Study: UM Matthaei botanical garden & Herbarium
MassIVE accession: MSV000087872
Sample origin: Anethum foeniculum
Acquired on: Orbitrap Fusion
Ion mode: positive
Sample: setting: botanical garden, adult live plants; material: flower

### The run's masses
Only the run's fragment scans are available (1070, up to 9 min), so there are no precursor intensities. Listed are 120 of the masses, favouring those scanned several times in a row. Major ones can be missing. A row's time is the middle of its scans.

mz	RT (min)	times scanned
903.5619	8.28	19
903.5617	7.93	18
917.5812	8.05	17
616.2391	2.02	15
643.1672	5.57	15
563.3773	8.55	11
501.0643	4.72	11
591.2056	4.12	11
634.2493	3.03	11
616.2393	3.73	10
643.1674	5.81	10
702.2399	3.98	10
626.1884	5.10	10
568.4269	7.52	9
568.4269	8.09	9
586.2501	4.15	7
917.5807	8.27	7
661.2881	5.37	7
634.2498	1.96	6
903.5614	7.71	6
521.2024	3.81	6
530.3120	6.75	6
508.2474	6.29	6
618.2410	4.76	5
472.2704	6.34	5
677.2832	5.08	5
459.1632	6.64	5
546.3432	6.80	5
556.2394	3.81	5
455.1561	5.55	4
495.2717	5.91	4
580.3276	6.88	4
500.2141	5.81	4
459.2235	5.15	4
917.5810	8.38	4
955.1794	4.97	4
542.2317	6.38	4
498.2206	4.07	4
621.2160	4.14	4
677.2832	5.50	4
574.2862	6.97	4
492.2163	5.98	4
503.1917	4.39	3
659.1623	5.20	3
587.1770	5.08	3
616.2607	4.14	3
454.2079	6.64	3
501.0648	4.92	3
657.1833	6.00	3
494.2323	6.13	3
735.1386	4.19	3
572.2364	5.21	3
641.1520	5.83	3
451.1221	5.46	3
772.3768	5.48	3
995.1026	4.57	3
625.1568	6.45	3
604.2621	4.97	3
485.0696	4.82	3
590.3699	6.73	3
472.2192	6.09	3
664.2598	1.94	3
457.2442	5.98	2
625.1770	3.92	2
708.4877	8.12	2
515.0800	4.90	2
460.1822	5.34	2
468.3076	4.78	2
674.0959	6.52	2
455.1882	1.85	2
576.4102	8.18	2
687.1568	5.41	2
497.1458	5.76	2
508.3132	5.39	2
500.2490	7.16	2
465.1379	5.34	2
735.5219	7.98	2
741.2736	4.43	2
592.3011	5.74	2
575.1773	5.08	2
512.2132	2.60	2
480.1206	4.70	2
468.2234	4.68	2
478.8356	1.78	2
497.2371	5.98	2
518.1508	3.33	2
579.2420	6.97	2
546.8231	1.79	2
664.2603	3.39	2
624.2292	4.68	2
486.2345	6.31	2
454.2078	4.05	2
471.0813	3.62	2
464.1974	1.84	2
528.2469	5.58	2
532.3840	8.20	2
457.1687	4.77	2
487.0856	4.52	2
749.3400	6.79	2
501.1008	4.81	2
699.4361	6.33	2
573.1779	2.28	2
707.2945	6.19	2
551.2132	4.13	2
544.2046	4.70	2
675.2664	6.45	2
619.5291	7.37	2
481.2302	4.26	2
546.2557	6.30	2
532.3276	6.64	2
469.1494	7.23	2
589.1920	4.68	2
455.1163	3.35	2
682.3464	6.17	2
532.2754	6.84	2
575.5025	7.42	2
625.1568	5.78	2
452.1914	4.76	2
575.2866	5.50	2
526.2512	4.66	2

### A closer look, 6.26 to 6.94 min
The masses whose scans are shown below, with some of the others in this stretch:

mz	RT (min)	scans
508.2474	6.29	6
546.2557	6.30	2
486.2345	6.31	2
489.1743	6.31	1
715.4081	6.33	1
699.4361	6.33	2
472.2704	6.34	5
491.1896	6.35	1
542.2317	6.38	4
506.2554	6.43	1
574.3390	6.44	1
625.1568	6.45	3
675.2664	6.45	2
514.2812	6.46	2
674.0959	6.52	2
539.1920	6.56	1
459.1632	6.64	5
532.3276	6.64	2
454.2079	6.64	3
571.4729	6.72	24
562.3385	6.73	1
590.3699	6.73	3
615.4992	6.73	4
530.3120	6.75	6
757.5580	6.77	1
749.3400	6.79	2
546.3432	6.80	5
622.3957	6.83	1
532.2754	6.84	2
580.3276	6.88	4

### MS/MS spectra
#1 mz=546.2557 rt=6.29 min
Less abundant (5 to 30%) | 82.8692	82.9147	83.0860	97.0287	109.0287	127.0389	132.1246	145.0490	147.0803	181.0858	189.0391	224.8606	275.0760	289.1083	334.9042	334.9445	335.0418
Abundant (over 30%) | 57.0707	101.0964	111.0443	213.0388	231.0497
Formula candidates: C25H40NO12+, score 0.50. If right, neutral C25H36O12, [M+NH4]+. Under C25H40NO12+: fragments: 289.1083 C16H17O5+, 275.0760 C11H15O8+, 231.0497 C9H11O7+, 213.0388 C9H9O6+, 189.0391 C7H9O6+, 181.0858 C10H13O3+, 147.0803 C10H11O+, 145.0490 C6H9O4+, 127.0389 C6H7O3+, 111.0443 C6H7O2+, 109.0287 C6H5O2+, 101.0964 C6H13O+, 97.0287 C5H5O2+, 83.0860 C6H11+, 57.0707 C4H9+.

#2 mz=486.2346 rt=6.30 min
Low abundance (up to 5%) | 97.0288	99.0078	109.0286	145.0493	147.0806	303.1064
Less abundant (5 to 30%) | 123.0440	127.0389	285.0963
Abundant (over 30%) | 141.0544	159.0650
C23H36NO10+; most likely C23H32O10 as [M+NH4]+. No structure assigned. (p = 0.99).
Fragment ions: m/z 285.0963 C13H17O7+; m/z 159.0650 C7H11O4+; m/z 141.0544 C7H9O3+; m/z 127.0389 C6H7O3+; m/z 123.0440 C7H7O2+; m/z 99.0078 C4H3O3+

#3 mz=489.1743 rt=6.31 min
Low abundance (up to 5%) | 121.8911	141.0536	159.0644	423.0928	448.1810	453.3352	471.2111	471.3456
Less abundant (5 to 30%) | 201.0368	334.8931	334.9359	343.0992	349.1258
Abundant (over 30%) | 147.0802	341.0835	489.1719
Formula candidates: C23H30NaO10+, score 0.08.

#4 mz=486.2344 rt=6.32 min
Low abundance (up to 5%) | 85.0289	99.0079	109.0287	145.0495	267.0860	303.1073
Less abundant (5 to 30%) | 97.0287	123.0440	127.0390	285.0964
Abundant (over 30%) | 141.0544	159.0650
C23H36NO10+; most likely C23H32O10 as [M+NH4]+. No structure assigned. (p = 0.99).
Fragment ions: m/z 285.0964 C13H17O7+; m/z 159.0650 C7H11O4+; m/z 141.0544 C7H9O3+; m/z 127.0390 C6H7O3+; m/z 123.0440 C7H7O2+; m/z 97.0287 C5H5O2+

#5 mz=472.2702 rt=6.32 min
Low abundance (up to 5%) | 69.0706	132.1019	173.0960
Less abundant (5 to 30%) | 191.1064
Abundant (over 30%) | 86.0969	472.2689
Tentative composition C27H38NO6+. A better scan would help confirm this. (p = 0.89).
Fragment ions: m/z 472.2689 C27H38NO6+ (precursor); m/z 191.1064 C12H15O2+; m/z 86.0969 C5H12N+

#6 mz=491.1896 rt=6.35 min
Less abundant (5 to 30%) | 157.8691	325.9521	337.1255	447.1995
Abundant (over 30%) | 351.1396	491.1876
Elutes with scan 2, and the two masses fit one molecule, C23H32O10, as [M+NH4]+ there and [M+Na]+ here. The ion is then C23H32NaO10+.

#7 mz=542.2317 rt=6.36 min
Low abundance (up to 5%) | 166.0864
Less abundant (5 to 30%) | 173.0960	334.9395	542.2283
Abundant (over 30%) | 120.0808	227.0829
Fragments with one fitting formula: 120.0808 C8H10N+. Formula candidates: C28H36N3O6S+, score 0.09.

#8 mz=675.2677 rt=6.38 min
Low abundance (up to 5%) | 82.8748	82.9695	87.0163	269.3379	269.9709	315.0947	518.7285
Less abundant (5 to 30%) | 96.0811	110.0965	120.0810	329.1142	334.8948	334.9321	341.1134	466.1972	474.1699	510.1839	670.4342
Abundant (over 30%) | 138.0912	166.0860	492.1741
Fragments with one fitting formula: 120.0810 C8H10N+, 110.0965 C7H12N+, 96.0811 C6H10N+.

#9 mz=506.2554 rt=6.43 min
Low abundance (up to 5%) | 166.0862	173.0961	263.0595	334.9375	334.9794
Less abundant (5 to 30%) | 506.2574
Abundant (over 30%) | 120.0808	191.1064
Tentative composition C30H36NO6+. A better scan would help confirm this. (p = 0.61).
Fragment ions: m/z 506.2574 C30H36NO6+ (precursor); m/z 191.1064 C12H15O2+; m/z 120.0808 C8H10N+

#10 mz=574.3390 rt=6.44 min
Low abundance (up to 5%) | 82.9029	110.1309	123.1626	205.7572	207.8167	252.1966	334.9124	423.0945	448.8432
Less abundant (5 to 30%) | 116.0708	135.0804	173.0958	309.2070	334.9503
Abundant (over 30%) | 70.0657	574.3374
Fragments with one fitting formula: 116.0708 C5H10NO2+, 70.0657 C4H8N+. Formula candidates: C32H48NO8+, score 0.24.

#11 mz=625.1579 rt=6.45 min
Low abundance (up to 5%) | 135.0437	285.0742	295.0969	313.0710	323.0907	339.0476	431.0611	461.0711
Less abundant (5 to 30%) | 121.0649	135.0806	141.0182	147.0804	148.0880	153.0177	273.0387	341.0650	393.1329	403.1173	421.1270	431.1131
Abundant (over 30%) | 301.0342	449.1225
Formula candidates: C31H29O14+, score 0.74; C28H35O12P2+, score 0.22. If right, neutral C31H28O14, [M+H]+. Under C31H29O14+: fragments: 449.1225 C25H21O8+, 431.1131 C25H19O7+, 421.1270 C24H21O7+, 403.1173 C24H19O6+, 393.1329 C23H21O6+, 341.0650 C18H13O7+, 313.0710 C17H13O6+, 301.0342 C15H9O7+, 273.0387 C14H9O6+, 153.0177 C7H5O4+, 147.0804 C10H11O+, 141.0182 C6H5O4+, 135.0806 C9H11O+, 121.0649 C8H9O+.

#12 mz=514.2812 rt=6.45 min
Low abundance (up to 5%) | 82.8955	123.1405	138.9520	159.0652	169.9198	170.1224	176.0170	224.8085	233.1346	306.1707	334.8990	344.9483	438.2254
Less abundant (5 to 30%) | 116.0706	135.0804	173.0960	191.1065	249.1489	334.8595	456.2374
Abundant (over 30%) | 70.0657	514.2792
C29H40NO7+; most likely C29H39NO7 as [M+H]+. No structure assigned. (p = 0.85).
Fragment ions: m/z 514.2792 C29H40NO7+ (precursor); m/z 456.2374 C26H34NO6+ (C3H6O lost); m/z 249.1489 C15H21O3+; m/z 191.1065 C12H15O2+; m/z 173.0960 C12H13O+; m/z 135.0804 C9H11O+; m/z 116.0706 C5H10NO2+; m/z 70.0657 C4H8N+

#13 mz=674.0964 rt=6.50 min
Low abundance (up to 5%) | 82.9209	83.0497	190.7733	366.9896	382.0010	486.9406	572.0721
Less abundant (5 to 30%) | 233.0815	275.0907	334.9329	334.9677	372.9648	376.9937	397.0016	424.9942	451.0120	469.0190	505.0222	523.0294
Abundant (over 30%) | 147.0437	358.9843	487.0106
Formula candidates: C25H28N3O15S2+, score 0.09.

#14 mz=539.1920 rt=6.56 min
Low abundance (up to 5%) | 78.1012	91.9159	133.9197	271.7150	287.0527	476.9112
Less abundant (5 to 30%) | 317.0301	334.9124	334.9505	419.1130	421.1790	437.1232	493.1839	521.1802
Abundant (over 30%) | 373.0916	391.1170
Formula only (level 4): C29H30O10, [M+H]+.
Fragment ions: m/z 521.1802 C29H29O9+ (H2O lost); m/z 493.1839 C28H29O8+ (CH2O2 lost); m/z 437.1232 C24H21O8+ (C5H10O2 lost); m/z 419.1130 C24H19O7+ (C5H12O3 lost); m/z 391.1170 C23H19O6+ (C6H12O4 lost); m/z 373.0916 C19H17O8+ (C10H14O2 lost); m/z 317.0301 C15H9O8+

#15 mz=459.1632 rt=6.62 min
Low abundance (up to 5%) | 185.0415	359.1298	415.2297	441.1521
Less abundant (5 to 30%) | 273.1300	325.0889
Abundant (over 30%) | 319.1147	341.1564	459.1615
Tentative composition C22H28NaO9+. A better scan would help confirm this.

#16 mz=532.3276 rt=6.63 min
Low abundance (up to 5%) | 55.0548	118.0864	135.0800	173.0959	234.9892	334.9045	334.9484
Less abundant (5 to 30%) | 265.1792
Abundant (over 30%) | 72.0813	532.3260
Tentative composition C30H46NO7+. (p = 0.58).
Fragment ions: m/z 532.3260 C30H46NO7+ (precursor); m/z 265.1792 C16H25O3+; m/z 135.0800 C9H11O+; m/z 72.0813 C4H10N+; m/z 55.0548 C4H7+

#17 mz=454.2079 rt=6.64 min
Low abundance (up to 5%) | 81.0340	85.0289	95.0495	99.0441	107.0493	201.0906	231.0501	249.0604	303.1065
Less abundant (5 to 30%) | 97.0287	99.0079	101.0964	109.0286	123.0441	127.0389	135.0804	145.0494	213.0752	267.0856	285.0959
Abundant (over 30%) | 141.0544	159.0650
Tentative composition C22H32NO9+. (p = 0.65).
Fragment ions: m/z 285.0959 C13H17O7+ (C9H15NO2 lost); m/z 267.0856 C13H15O6+ (C9H17NO3 lost); m/z 231.0501 C9H11O7+; m/z 213.0752 C10H13O5+; m/z 159.0650 C7H11O4+; m/z 145.0494 C6H9O4+; m/z 141.0544 C7H9O3+; m/z 135.0804 C9H11O+; m/z 127.0389 C6H7O3+; m/z 123.0441 C7H7O2+; m/z 109.0286 C6H5O2+; m/z 101.0964 C6H13O+; m/z 99.0079 C4H3O3+; m/z 97.0287 C5H5O2+; m/z 85.0289 C4H5O2+

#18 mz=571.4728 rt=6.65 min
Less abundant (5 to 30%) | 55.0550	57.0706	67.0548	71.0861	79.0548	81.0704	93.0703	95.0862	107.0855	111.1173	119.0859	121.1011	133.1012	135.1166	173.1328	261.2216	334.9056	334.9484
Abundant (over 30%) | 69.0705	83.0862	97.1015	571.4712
Tentative composition C37H63O4+.
Fragment ions: m/z 571.4712 C37H63O4+ (precursor); m/z 261.2216 C18H29O+; m/z 173.1328 C13H17+; m/z 135.1166 C10H15+; m/z 133.1012 C10H13+; m/z 121.1011 C9H13+; m/z 119.0859 C9H11+; m/z 111.1173 C8H15+; m/z 107.0855 C8H11+; m/z 97.1015 C7H13+; m/z 95.0862 C7H11+; m/z 93.0703 C7H9+; m/z 83.0862 C6H11+; m/z 81.0704 C6H9+; m/z 79.0548 C6H7+; m/z 71.0861 C5H11+; m/z 69.0705 C5H9+; m/z 67.0548 C5H7+; m/z 57.0706 C4H9+; m/z 55.0550 C4H7+

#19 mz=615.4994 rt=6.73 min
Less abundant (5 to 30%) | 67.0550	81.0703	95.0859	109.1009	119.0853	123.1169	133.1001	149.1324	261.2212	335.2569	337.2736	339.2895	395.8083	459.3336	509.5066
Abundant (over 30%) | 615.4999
C39H67O5+; most likely C39H66O5 as [M+H]+. No structure assigned. (p = 1.00). Class: Glycerolipids.
Fragment ions: m/z 615.4999 C39H67O5+ (precursor); m/z 509.5066 C37H65+ (C2H2O5 lost); m/z 339.2895 C21H39O3+; m/z 337.2736 C21H37O3+; m/z 335.2569 C21H35O3+; m/z 261.2212 C18H29O+; m/z 149.1324 C11H17+; m/z 123.1169 C9H15+; m/z 119.0853 C9H11+; m/z 109.1009 C8H13+; m/z 95.0859 C7H11+; m/z 81.0703 C6H9+; m/z 67.0550 C5H7+

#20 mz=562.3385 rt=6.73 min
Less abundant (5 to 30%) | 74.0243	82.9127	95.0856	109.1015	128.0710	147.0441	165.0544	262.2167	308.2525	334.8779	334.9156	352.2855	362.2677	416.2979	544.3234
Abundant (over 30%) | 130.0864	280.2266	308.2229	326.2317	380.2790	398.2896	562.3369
Formula candidates: C31H48NO8+, score 0.62; C28H52NO8S+, score 0.18. Under C31H48NO8+: assigned ions: 398.2896 C22H40NO5+, 380.2790 C22H38NO4+, 362.2677 C22H36NO3+, 352.2855 C21H38NO3+, 326.2317 C18H32NO4+, 308.2229 C18H30NO3+, 280.2266 C17H30NO2+, 262.2167 C17H28NO+, 165.0544 C9H9O3+, 147.0441 C9H7O2+, 109.1015 C8H13+, 95.0856 C7H11+.

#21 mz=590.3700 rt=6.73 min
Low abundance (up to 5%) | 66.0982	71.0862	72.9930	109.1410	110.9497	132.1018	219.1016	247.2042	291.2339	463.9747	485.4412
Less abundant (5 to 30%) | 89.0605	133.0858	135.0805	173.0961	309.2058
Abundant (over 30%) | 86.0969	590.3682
Formula candidates: C33H52NO8+, score 0.54. Under C33H52NO8+: assigned product ions: 309.2058 C18H29O4+, 173.0961 C12H13O+, 135.0805 C9H11O+, 132.1018 C6H14NO2+, 86.0969 C5H12N+, 71.0862 C5H11+.

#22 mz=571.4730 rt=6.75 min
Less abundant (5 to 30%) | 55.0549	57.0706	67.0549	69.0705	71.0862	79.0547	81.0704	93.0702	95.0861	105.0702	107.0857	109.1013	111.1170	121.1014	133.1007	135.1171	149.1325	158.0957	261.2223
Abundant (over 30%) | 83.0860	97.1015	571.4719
The ion is C37H63O4+. (p = 0.99). Class: Glycerolipids.
Fragment ions: m/z 571.4719 C37H63O4+ (precursor); m/z 261.2223 C18H29O+; m/z 149.1325 C11H17+; m/z 135.1171 C10H15+; m/z 133.1007 C10H13+; m/z 121.1014 C9H13+; m/z 111.1170 C8H15+; m/z 109.1013 C8H13+; m/z 107.0857 C8H11+; m/z 105.0702 C8H9+; m/z 97.1015 C7H13+; m/z 95.0861 C7H11+; m/z 93.0702 C7H9+; m/z 83.0860 C6H11+; m/z 81.0704 C6H9+; m/z 79.0547 C6H7+; m/z 71.0862 C5H11+; m/z 69.0705 C5H9+; m/z 67.0549 C5H7+; m/z 57.0706 C4H9+; m/z 55.0549 C4H7+

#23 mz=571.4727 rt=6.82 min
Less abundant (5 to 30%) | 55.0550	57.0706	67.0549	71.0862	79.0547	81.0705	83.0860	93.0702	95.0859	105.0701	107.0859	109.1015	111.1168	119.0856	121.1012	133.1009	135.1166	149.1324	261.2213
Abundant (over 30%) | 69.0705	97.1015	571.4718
The ion is C37H63O4+. (p = 0.99). Class: Glycerolipids.
Fragment ions: m/z 571.4718 C37H63O4+ (precursor); m/z 261.2213 C18H29O+; m/z 149.1324 C11H17+; m/z 135.1166 C10H15+; m/z 133.1009 C10H13+; m/z 121.1012 C9H13+; m/z 119.0856 C9H11+; m/z 111.1168 C8H15+; m/z 109.1015 C8H13+; m/z 107.0859 C8H11+; m/z 105.0701 C8H9+; m/z 97.1015 C7H13+; m/z 95.0859 C7H11+; m/z 93.0702 C7H9+; m/z 83.0860 C6H11+; m/z 81.0705 C6H9+; m/z 79.0547 C6H7+; m/z 71.0862 C5H11+; m/z 69.0705 C5H9+; m/z 67.0549 C5H7+; m/z 57.0706 C4H9+; m/z 55.0550 C4H7+

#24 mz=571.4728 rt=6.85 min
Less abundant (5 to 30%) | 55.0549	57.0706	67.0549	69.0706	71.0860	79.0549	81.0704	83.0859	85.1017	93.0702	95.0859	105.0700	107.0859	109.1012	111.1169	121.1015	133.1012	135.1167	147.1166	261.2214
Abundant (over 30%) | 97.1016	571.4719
The ion is C37H63O4+. (p = 0.99). Class: Glycerolipids.
Fragment ions: m/z 571.4719 C37H63O4+ (precursor); m/z 261.2214 C18H29O+; m/z 147.1166 C11H15+; m/z 135.1167 C10H15+; m/z 133.1012 C10H13+; m/z 121.1015 C9H13+; m/z 111.1169 C8H15+; m/z 109.1012 C8H13+; m/z 107.0859 C8H11+; m/z 105.0700 C8H9+; m/z 97.1016 C7H13+; m/z 95.0859 C7H11+; m/z 93.0702 C7H9+; m/z 85.1017 C6H13+; m/z 83.0859 C6H11+; m/z 81.0704 C6H9+; m/z 79.0549 C6H7+; m/z 71.0860 C5H11+; m/z 69.0706 C5H9+; m/z 67.0549 C5H7+; m/z 57.0706 C4H9+; m/z 55.0549 C4H7+

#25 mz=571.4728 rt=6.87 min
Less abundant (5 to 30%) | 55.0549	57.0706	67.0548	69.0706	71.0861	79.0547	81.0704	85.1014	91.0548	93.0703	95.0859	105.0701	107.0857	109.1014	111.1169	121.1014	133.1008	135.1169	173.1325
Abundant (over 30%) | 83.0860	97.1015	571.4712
The ion is C37H63O4+. (p = 0.99). Class: Glycerolipids.
Fragment ions: m/z 571.4712 C37H63O4+ (precursor); m/z 173.1325 C13H17+; m/z 135.1169 C10H15+; m/z 133.1008 C10H13+; m/z 121.1014 C9H13+; m/z 111.1169 C8H15+; m/z 109.1014 C8H13+; m/z 107.0857 C8H11+; m/z 105.0701 C8H9+; m/z 97.1015 C7H13+; m/z 95.0859 C7H11+; m/z 93.0703 C7H9+; m/z 91.0548 C7H7+; m/z 85.1014 C6H13+; m/z 83.0860 C6H11+; m/z 81.0704 C6H9+; m/z 79.0547 C6H7+; m/z 71.0861 C5H11+; m/z 69.0706 C5H9+; m/z 67.0548 C5H7+; m/z 57.0706 C4H9+; m/z 55.0549 C4H7+

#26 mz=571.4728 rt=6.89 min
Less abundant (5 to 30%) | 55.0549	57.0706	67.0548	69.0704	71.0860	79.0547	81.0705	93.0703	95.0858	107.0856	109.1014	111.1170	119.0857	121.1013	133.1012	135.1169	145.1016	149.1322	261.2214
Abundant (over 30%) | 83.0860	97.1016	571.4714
The ion is C37H63O4+. (p = 0.99). Class: Glycerolipids.
Fragment ions: m/z 571.4714 C37H63O4+ (precursor); m/z 261.2214 C18H29O+; m/z 149.1322 C11H17+; m/z 145.1016 C11H13+; m/z 135.1169 C10H15+; m/z 133.1012 C10H13+; m/z 121.1013 C9H13+; m/z 119.0857 C9H11+; m/z 111.1170 C8H15+; m/z 109.1014 C8H13+; m/z 107.0856 C8H11+; m/z 97.1016 C7H13+; m/z 95.0858 C7H11+; m/z 93.0703 C7H9+; m/z 83.0860 C6H11+; m/z 81.0705 C6H9+; m/z 79.0547 C6H7+; m/z 71.0860 C5H11+; m/z 69.0704 C5H9+; m/z 67.0548 C5H7+; m/z 57.0706 C4H9+; m/z 55.0549 C4H7+

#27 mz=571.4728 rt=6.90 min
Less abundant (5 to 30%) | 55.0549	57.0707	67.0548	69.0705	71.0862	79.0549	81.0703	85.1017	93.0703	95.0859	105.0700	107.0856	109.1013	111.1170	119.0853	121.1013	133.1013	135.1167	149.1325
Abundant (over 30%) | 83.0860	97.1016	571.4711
The ion is C37H63O4+. (p = 0.99). Class: Glycerolipids.
Fragment ions: m/z 571.4711 C37H63O4+ (precursor); m/z 149.1325 C11H17+; m/z 135.1167 C10H15+; m/z 133.1013 C10H13+; m/z 121.1013 C9H13+; m/z 119.0853 C9H11+; m/z 111.1170 C8H15+; m/z 109.1013 C8H13+; m/z 107.0856 C8H11+; m/z 105.0700 C8H9+; m/z 97.1016 C7H13+; m/z 95.0859 C7H11+; m/z 93.0703 C7H9+; m/z 85.1017 C6H13+; m/z 83.0860 C6H11+; m/z 81.0703 C6H9+; m/z 79.0549 C6H7+; m/z 71.0862 C5H11+; m/z 69.0705 C5H9+; m/z 67.0548 C5H7+; m/z 57.0707 C4H9+; m/z 55.0549 C4H7+

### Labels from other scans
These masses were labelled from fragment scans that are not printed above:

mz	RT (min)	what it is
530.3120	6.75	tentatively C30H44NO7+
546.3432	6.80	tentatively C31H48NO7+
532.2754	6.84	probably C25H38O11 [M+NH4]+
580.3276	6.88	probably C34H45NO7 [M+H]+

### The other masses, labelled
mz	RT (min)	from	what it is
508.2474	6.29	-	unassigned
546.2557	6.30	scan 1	unassigned
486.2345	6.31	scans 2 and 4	probably C23H32O10 [M+NH4]+
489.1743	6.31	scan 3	unassigned
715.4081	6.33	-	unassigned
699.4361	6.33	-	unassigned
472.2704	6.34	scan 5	tentatively C27H38NO6+
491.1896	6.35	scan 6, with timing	probably [M+Na]+ of the molecule that gives 486.2345 (C23H32O10)
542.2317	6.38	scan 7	unassigned
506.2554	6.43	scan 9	tentatively C30H36NO6+
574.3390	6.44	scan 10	unassigned
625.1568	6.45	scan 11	unassigned
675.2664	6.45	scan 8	unassigned
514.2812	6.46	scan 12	probably C29H39NO7 [M+H]+
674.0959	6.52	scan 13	unassigned
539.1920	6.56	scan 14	probably C29H30O10 [M+H]+
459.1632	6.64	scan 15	tentatively C22H28NaO9+
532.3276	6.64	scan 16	tentatively C30H46NO7+
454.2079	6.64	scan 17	tentatively C22H32NO9+
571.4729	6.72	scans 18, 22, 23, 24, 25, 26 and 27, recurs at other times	tentatively C37H63O4+ (perhaps background, or a peak's tail)
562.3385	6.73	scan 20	unassigned
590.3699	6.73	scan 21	unassigned
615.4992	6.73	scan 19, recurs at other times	probably C39H66O5 [M+H]+ (perhaps background, or a peak's tail)
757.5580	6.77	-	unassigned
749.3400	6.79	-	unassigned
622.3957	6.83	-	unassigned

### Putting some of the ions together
- At 6.31 min, 2 masses probably come from one molecule, C23H32O10: 486.2345 [M+NH4]+ and 491.1896 [M+Na]+.